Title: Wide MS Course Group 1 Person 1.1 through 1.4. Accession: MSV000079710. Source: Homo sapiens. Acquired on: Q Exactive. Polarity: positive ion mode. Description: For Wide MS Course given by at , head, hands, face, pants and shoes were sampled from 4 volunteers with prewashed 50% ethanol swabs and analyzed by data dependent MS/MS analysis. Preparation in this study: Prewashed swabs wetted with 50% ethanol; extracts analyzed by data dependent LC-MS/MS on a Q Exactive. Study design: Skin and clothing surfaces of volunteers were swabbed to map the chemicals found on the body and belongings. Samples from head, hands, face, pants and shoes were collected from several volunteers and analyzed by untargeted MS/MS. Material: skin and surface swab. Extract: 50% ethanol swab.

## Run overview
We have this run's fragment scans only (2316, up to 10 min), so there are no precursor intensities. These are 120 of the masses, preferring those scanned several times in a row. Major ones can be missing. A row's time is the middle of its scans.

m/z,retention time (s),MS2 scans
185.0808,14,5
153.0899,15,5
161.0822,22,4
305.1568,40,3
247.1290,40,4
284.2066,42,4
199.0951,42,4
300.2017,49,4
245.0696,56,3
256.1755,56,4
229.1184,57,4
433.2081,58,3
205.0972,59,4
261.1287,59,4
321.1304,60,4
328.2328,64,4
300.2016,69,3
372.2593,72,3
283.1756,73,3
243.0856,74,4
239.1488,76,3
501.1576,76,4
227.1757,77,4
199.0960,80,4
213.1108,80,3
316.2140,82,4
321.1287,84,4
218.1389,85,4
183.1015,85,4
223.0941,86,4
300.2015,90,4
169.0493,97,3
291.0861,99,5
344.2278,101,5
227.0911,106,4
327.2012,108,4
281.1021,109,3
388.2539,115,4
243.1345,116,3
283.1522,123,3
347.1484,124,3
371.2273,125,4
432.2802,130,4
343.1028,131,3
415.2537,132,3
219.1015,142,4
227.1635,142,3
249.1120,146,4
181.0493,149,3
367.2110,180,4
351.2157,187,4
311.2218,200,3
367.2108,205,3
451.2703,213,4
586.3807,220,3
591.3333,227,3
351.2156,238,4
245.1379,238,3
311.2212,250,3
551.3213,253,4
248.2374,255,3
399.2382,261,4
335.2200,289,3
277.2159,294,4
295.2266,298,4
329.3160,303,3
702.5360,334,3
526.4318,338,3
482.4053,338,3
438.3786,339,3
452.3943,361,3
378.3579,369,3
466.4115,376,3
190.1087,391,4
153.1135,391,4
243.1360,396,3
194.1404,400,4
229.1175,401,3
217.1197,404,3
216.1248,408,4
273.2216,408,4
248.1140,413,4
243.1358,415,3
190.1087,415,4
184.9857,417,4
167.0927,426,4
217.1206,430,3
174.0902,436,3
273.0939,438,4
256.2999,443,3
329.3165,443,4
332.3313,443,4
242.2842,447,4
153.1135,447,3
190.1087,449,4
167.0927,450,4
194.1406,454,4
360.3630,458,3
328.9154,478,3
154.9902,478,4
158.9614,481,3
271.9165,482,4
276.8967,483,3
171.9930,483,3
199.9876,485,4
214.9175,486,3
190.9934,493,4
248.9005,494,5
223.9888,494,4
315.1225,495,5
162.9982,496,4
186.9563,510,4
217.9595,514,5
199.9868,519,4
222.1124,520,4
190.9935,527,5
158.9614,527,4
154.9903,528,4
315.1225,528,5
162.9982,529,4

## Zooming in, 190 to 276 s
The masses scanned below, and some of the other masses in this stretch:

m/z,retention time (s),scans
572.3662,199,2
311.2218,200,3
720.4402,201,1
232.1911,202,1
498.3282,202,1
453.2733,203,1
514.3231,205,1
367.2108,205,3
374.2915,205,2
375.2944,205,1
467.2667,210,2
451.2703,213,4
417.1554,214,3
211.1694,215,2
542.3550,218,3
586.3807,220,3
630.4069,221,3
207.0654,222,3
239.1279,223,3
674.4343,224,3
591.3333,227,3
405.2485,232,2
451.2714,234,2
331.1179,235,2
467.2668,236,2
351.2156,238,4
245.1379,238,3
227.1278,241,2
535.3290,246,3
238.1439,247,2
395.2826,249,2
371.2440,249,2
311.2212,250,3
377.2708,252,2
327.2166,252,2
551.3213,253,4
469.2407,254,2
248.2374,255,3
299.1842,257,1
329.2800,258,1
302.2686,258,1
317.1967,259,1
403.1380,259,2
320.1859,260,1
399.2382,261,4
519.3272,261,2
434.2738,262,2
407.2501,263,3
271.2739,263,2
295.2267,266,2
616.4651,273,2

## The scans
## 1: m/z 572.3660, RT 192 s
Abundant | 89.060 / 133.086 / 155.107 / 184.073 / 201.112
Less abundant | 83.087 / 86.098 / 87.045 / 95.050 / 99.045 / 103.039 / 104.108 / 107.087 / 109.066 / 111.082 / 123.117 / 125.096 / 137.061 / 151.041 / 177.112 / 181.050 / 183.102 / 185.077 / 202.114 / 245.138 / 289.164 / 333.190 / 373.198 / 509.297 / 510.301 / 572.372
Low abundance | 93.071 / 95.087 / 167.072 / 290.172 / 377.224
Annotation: By mass alone: 125.096 C8H13O+, 123.117 C9H15+, 104.108 C5H14NO+, 103.039 C4H7O3+, 99.045 C5H7O2+, 95.050 C6H7O+, 89.060 C4H9O2+, 87.045 C4H7O2+. Often a marker: 89.060 (polyethylene glycol unit); isomers are possible.

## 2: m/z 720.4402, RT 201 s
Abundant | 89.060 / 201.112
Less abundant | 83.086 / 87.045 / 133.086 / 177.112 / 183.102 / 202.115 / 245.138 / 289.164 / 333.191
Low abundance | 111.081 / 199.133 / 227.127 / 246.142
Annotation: C32H66NO16+; most likely C32H62O16 as [M+NH4]+. No structure assigned.
Annotated peaks: 333.191: C16H29O7+ | 289.164: C14H25O6+ | 245.138: C12H21O5+ | 227.127: C12H19O4+ | 201.112: C10H17O4+ | 199.133: C11H19O3+ | 183.102: C10H15O3+ | 177.112: C8H17O4+ | 111.081: C7H11O+ | 89.060: C4H9O2+ | 87.045: C4H7O2+ | 83.086: C6H11+
Possible structures for C32H62O16 [M+NH4]+ (probability): O=C(CCCCCCC(=O)OCCOCCOCCOCCOCCOCCO)OCCOCCOCCOCCOCCOCCO (in silico) (0.08) | O=C(O)CCCCCCC(=O)OCCOCCOCCOCCOCCOCCOCCOCCOCCOCCOCCOCCO (in silico) (0.08) | none of these (0.84)

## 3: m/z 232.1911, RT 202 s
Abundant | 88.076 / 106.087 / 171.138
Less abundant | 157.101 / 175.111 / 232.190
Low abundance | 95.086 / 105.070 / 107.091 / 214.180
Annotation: [M+H]+ of C12H25NO3, probably N,N-bis(2-hydroxyethyl)octanamide, CCCCCCCC(=O)N(CCO)CCO. Class: Fatty Acyls.
Annotated peaks: 232.190: C12H26NO3+ (precursor) | 214.180: C12H24NO2+ (H2O lost) | 171.138: C10H19O2+ (C2H7NO lost) | 106.087: C4H12NO2+ from *N(CCO)CCO | 105.070: C8H9+ | 95.086: C7H11+ | 88.076: C4H10NO+
Possible structures for C12H25NO3 [M+H]+ (probability): N,N-bis(2-hydroxyethyl)octanamide, CCCCCCCC(=O)N(CCO)CCO (0.76) | none of these (0.24)

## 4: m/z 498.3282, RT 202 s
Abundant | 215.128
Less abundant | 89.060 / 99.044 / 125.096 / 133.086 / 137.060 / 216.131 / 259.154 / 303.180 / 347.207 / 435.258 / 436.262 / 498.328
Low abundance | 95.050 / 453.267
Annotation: Best ion formula, uncertain: C23H48NO10+.
Annotated peaks: 498.328: C23H48NO10+ (precursor) | 435.258: C21H39O9+ | 259.154: C13H23O5+ | 215.128: C11H19O4+ | 137.060: C8H9O2+ | 125.096: C8H13O+ | 99.044: C5H7O2+ | 95.050: C6H7O+ | 89.060: C4H9O2+

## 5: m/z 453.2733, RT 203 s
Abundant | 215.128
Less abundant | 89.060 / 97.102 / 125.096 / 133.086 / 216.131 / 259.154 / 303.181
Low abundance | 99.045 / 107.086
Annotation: By mass alone: 125.096 C8H13O+, 97.102 C7H13+, 89.060 C4H9O2+.

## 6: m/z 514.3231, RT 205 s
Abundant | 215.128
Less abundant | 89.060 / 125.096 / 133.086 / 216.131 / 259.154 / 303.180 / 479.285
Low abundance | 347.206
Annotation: C23H48NO11+; most likely C23H44O11 as [M+NH4]+. No structure assigned.
Annotated peaks: 479.285: C23H43O10+ (H2O + NH3 lost) | 259.154: C13H23O5+ | 215.128: C11H19O4+ | 125.096: C8H13O+ | 89.060: C4H9O2+
Possible structures for C23H44O11 [M+NH4]+ (probability): O=C(O)CCCCCCCC(=O)OCCOCCOCCOCCOCCOCCOCCO (in silico) (0.15) | O=C(CCCCCCCC(=O)OCCOCCOCCOCCO)OCCOCCOCCO (in silico) (0.07) | none of these (0.78)

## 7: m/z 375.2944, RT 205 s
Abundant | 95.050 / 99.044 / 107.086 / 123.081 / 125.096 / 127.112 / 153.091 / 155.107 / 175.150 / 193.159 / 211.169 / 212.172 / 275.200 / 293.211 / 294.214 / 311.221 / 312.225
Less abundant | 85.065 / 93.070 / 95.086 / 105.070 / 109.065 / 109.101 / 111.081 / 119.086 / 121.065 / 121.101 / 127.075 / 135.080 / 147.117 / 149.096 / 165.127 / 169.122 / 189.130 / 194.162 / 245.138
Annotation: By mass alone: 149.096 C10H13O+, 147.117 C11H15+, 135.080 C9H11O+, 127.112 C8H15O+, 127.075 C7H11O2+, 125.096 C8H13O+, 123.081 C8H11O+, 121.101 C9H13+, 121.065 C8H9O+, 119.086 C9H11+, 111.081 C7H11O+, 109.101 C8H13+, 109.065 C7H9O+, 107.086 C8H11+, 105.070 C8H9+, 99.044 C5H7O2+, 95.086 C7H11+, 95.050 C6H7O+, 93.070 C7H9+, 85.065 C5H9O+.

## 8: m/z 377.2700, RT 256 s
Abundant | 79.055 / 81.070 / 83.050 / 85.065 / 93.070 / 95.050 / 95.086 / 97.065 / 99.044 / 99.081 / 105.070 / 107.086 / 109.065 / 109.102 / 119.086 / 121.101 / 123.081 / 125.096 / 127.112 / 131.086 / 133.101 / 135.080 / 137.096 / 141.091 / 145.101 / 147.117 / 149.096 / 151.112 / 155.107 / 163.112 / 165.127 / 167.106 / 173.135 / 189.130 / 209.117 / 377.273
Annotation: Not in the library, but it fragments like 5-(1,2,4a,5-tetramethyl-7-oxo-3,4,8,8a-tetrahydro-2H-naphthalen-1-yl)-3-methylpentanoic acid (CC1=CC(=O)CC2C1(C)CCC(C)C2(C)CCC(C)CC(=O)O) offset by +56.0262 = +C3H4O. Likely C23H36O4, observed as [M+H]+. The link is tentative.
Annotated peaks: 377.273: C23H37O4+ (precursor) | 167.106: C10H15O2+ | 165.127: C11H17O+ | 163.112: C11H15O+ | 151.112: C10H15O+ | 149.096: C10H13O+ | 147.117: C11H15+ | 145.101: C11H13+ | 141.091: C8H13O2+ | 137.096: C9H13O+ | 135.080: C9H11O+ | 131.086: C10H11+ | 125.096: C8H13O+ | 123.081: C8H11O+ | 121.101: C9H13+ | 119.086: C9H11+ | 109.102: C8H13+ | 109.065: C7H9O+ | 107.086: C8H11+ | 105.070: C8H9+ | 99.044: C5H7O2+ | 97.065: C6H9O+ | 95.086: C7H11+ | 95.050: C6H7O+ | 93.070: C7H9+ | 85.065: C5H9O+ | 83.050: C5H7O+ | 81.070: C6H9+ | 79.055: C6H7+

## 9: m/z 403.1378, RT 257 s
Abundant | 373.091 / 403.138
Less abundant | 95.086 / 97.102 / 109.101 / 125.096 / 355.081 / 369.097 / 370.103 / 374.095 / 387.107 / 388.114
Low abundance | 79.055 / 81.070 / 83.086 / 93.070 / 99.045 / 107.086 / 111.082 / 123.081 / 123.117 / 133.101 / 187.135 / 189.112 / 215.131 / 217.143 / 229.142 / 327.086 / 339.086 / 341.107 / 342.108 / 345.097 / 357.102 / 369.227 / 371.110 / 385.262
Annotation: C21H23O8+; most likely C21H22O8 as [M+H]+. No structure assigned.
Annotated peaks: 403.138: C21H23O8+ (precursor) | 388.114: C20H20O8+• | 387.107: C20H19O8+ (CH4 lost) | 373.091: C19H17O8+ (C2H6 lost) | 369.097: C20H17O7+ | 355.081: C19H15O7+ | 345.097: C18H17O7+ (C3H6O lost) | 339.086: C19H15O6+ | 327.086: C18H15O6+ (C3H8O2 lost) | 189.112: C9H17O4+ | 125.096: C8H13O+ | 123.117: C9H15+ | 123.081: C8H11O+ | 109.101: C8H13+ | 107.086: C8H11+ | 99.045: C5H7O2+ | 97.102: C7H13+ | 95.086: C7H11+ | 93.070: C7H9+ | 83.086: C6H11+ | 81.070: C6H9+ | 79.055: C6H7+
Possible structures for C21H22O8 [M+H]+ (probability): Hexamethylquercetagetin, COc1ccc(-c2oc3cc(OC)c(OC)c(OC)c3c(=O)c2OC)cc1OC (0.27) | none of these (0.73)

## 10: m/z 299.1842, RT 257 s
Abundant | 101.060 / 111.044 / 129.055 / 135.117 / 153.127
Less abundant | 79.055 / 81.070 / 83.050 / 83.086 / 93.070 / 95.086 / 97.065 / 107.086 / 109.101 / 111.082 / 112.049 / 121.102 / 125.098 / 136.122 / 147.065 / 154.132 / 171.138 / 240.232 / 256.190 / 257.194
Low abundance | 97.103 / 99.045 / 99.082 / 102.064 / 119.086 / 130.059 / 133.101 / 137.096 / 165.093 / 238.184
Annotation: The ion is C16H27O5+.
Annotated peaks: 171.138: C10H19O2+ | 153.127: C10H17O+ | 147.065: C6H11O4+ | 137.096: C9H13O+ | 135.117: C10H15+ | 129.055: C6H9O3+ | 121.102: C9H13+ | 119.086: C9H11+ | 111.044: C6H7O2+ | 109.101: C8H13+ | 107.086: C8H11+ | 101.060: C5H9O2+ | 97.065: C6H9O+ | 95.086: C7H11+ | 93.070: C7H9+ | 83.086: C6H11+ | 83.050: C5H7O+ | 81.070: C6H9+ | 79.055: C6H7+

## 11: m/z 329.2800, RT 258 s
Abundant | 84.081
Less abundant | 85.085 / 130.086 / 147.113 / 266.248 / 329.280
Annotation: Putatively Lauroyl Lysine (C18H36N2O3, [M+H]+): CCCCCCCCCCCC(=O)NCCCCC(N)C(=O)O Alternative with the same formula: Lys-C12:0. (Organic acids and derivatives / Carboxylic acids and derivatives).
Annotated peaks: 329.280: C18H37N2O3+ (precursor) | 266.248: C17H32NO+ (CH5NO2 lost) | 147.113: C6H15N2O2+ | 130.086: C6H12NO2+ | 84.081: C5H10N+

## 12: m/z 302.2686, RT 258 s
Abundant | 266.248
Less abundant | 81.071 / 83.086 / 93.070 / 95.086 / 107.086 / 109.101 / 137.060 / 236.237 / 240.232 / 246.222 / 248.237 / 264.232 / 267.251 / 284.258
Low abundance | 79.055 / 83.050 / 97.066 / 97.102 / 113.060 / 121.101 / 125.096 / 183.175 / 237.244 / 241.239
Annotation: C17H36NO3+; most likely C17H35NO3 as [M+H]+. No structure assigned.
Annotated peaks: 284.258: C17H34NO2+ (H2O lost) | 266.248: C17H32NO+ (2 H2O lost) | 248.237: C17H30N+ (3 H2O lost) | 240.232: C15H30NO+ (C2H6O2 lost) | 236.237: C16H30N+ | 183.175: C12H23O+ | 125.096: C8H13O+ | 121.101: C9H13+ | 113.060: C6H9O2+ | 109.101: C8H13+ | 107.086: C8H11+ | 97.102: C7H13+ | 95.086: C7H11+ | 93.070: C7H9+ | 83.086: C6H11+ | 83.050: C5H7O+ | 81.071: C6H9+ | 79.055: C6H7+

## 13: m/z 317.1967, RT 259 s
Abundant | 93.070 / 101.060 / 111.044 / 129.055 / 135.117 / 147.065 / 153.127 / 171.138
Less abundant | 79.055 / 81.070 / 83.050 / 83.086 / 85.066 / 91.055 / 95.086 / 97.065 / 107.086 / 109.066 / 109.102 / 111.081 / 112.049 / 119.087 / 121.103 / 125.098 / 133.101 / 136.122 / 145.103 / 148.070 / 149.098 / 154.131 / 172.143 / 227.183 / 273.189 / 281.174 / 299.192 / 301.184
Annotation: C16H29O6+; most likely C16H28O6 as [M+H]+. No structure assigned.
Annotated peaks: 281.174: C16H25O4+ (2 H2O lost) | 171.138: C10H19O2+ | 153.127: C10H17O+ | 147.065: C6H11O4+ | 135.117: C10H15+ | 129.055: C6H9O3+ | 111.081: C7H11O+ | 111.044: C6H7O2+ | 109.102: C8H13+ | 107.086: C8H11+ | 101.060: C5H9O2+ | 97.065: C6H9O+ | 95.086: C7H11+ | 93.070: C7H9+ | 91.055: C7H7+ | 83.086: C6H11+ | 83.050: C5H7O+ | 81.070: C6H9+

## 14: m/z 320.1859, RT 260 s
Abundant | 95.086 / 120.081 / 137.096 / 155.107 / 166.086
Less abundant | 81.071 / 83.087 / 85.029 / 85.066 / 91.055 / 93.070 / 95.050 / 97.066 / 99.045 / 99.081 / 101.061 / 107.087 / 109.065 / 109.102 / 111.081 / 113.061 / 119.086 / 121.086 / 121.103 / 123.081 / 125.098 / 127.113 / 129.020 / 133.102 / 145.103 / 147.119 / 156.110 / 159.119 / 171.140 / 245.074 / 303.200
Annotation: C18H26NO4+; most likely C18H25NO4 as [M+H]+. No structure assigned.
Annotated peaks: 166.086: C9H12NO2+ | 155.107: C9H15O2+ | 137.096: C9H13O+ | 123.081: C8H11O+ | 120.081: C8H10N+ | 119.086: C9H11+ | 111.081: C7H11O+ | 109.102: C8H13+ | 109.065: C7H9O+ | 99.081: C6H11O+ | 99.045: C5H7O2+ | 95.086: C7H11+ | 95.050: C6H7O+ | 93.070: C7H9+ | 91.055: C7H7+ | 85.029: C4H5O2+ | 81.071: C6H9+

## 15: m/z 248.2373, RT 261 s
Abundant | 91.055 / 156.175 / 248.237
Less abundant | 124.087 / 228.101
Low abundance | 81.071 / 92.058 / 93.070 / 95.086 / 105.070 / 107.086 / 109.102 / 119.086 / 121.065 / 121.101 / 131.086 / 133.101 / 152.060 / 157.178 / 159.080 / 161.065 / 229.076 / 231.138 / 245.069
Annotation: The ion is C17H30N+.
Annotated peaks: 248.237: C17H30N+ (precursor) | 156.175: C10H22N+ (C7H8 lost) | 131.086: C10H11+ | 121.101: C9H13+ | 119.086: C9H11+ | 109.102: C8H13+ | 107.086: C8H11+ | 105.070: C8H9+ | 95.086: C7H11+ | 93.070: C7H9+ | 91.055: C7H7+
Possible structures for C17H30N [M]+ (probability): Benzyl-dimethyl-octylammonium, CCCCCCCC[N+](C)(C)Cc1ccccc1 (0.20) | none of these (0.80)

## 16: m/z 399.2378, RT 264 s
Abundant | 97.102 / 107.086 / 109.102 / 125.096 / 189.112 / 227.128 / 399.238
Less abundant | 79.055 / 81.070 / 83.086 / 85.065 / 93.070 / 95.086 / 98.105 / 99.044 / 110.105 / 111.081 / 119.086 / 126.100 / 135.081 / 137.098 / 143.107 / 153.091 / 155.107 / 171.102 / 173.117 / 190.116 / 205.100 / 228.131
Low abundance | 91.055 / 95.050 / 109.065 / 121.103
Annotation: C21H35O7+; most likely C21H34O7 as [M+H]+. No structure assigned.
Annotated peaks: 399.238: C21H35O7+ (precursor) | 227.128: C12H19O4+ | 189.112: C9H17O4+ | 173.117: C9H17O3+ | 171.102: C9H15O3+ | 155.107: C9H15O2+ | 153.091: C9H13O2+ | 143.107: C8H15O2+ | 135.081: C9H11O+ | 125.096: C8H13O+ | 119.086: C9H11+ | 111.081: C7H11O+ | 109.102: C8H13+ | 109.065: C7H9O+ | 107.086: C8H11+ | 99.044: C5H7O2+ | 97.102: C7H13+ | 95.086: C7H11+ | 95.050: C6H7O+ | 93.070: C7H9+ | 91.055: C7H7+ | 85.065: C5H9O+ | 83.086: C6H11+ | 81.070: C6H9+ | 79.055: C6H7+

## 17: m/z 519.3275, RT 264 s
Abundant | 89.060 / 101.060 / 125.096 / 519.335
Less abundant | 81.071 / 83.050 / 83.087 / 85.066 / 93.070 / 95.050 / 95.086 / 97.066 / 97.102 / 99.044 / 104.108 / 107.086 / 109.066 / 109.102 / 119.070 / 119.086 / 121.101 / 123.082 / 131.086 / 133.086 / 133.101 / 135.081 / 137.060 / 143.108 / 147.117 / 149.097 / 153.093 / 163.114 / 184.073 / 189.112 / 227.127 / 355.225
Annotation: By mass alone: 147.117 C11H15+, 135.081 C9H11O+, 131.086 C10H11+, 125.096 C8H13O+, 121.101 C9H13+, 119.086 C9H11+, 119.070 C5H11O3+, 109.102 C8H13+, 107.086 C8H11+, 104.108 C5H14NO+, 101.060 C5H9O2+, 99.044 C5H7O2+, 97.102 C7H13+, 95.086 C7H11+, 95.050 C6H7O+, 93.070 C7H9+, 89.060 C4H9O2+, 83.050 C5H7O+, 81.071 C6H9+. Often a marker: 104.108 (choline), 89.060 (polyethylene glycol unit); isomers are possible. Candidate ion formulas, none certain: C25H47N2O9+, score 0.35.

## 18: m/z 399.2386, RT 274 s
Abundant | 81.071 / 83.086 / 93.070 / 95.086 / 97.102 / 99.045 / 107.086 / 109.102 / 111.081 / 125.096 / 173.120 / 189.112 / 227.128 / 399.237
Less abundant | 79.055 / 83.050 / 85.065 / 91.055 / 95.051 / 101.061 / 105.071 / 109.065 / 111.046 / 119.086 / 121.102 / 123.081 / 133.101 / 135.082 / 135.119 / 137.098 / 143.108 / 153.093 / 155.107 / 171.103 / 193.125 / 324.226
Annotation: C21H35O7+; most likely C21H34O7 as [M+H]+. No structure assigned.
Annotated peaks: 399.237: C21H35O7+ (precursor) | 227.128: C12H19O4+ | 189.112: C9H17O4+ | 155.107: C9H15O2+ | 125.096: C8H13O+ | 123.081: C8H11O+ | 121.102: C9H13+ | 119.086: C9H11+ | 111.081: C7H11O+ | 109.102: C8H13+ | 109.065: C7H9O+ | 107.086: C8H11+ | 99.045: C5H7O2+ | 97.102: C7H13+ | 95.086: C7H11+ | 93.070: C7H9+ | 91.055: C7H7+ | 85.065: C5H9O+ | 83.086: C6H11+ | 81.071: C6H9+ | 79.055: C6H7+

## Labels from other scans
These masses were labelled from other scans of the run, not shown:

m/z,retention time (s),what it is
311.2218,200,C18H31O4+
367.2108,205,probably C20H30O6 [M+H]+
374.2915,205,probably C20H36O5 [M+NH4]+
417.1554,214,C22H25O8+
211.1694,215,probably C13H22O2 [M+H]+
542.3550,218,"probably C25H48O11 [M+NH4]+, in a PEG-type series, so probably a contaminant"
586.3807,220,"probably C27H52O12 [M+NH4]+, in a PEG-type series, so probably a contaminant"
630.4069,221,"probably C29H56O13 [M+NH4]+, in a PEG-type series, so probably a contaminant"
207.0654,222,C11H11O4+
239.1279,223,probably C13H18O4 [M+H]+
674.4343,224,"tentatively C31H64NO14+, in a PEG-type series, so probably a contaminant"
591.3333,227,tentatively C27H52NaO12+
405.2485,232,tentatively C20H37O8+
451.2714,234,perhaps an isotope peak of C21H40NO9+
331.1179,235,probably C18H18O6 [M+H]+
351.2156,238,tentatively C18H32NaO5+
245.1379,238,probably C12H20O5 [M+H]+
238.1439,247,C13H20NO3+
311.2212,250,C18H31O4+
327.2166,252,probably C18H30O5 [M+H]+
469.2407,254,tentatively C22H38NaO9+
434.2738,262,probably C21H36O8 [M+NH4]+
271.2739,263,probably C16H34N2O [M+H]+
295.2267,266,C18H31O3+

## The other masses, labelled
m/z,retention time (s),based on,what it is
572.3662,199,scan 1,unknown
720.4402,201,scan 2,"probably C32H62O16 [M+NH4]+, in a PEG-type series, so probably a contaminant"
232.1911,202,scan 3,"likely N,N-bis(2-hydroxyethyl)octanamide, C12H25NO3 [M+H]+, usually a lab contaminant"
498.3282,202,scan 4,"tentatively C23H48NO10+, in a PEG-type series, so probably a contaminant"
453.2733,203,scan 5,unknown
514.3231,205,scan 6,"probably C23H44O11 [M+NH4]+, in a PEG-type series, so probably a contaminant"
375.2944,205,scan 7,unknown
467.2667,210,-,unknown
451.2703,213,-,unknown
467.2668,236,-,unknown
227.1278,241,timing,probably [M+H-H2O]+ of the molecule that gives 245.1379 (C12H20O5)
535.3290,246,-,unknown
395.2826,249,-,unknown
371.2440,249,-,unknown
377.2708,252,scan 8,probably C23H36O4 [M+H]+
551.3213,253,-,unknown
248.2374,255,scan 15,C17H30N+
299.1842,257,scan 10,C16H27O5+
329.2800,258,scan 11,"putatively Lauroyl Lysine or an isomer, C18H36N2O3 [M+H]+"
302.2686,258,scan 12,probably C17H35NO3 [M+H]+
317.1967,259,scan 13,probably C16H28O6 [M+H]+
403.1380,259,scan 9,probably C21H22O8 [M+H]+
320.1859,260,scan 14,probably C18H25NO4 [M+H]+
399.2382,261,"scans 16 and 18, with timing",probably [M+H-H2O]+ of the molecule that gives 434.2738 (C21H36O8)
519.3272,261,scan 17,unknown
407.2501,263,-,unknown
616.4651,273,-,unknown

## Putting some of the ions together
- At 238 s, 2 masses probably come from one molecule, C12H20O5: 245.1379 [M+H]+ and 227.1278 [M+H-H2O]+.
- At 262 s, 2 masses probably come from one molecule, C21H36O8: 434.2738 [M+NH4]+ and 399.2382 [M+H-H2O]+.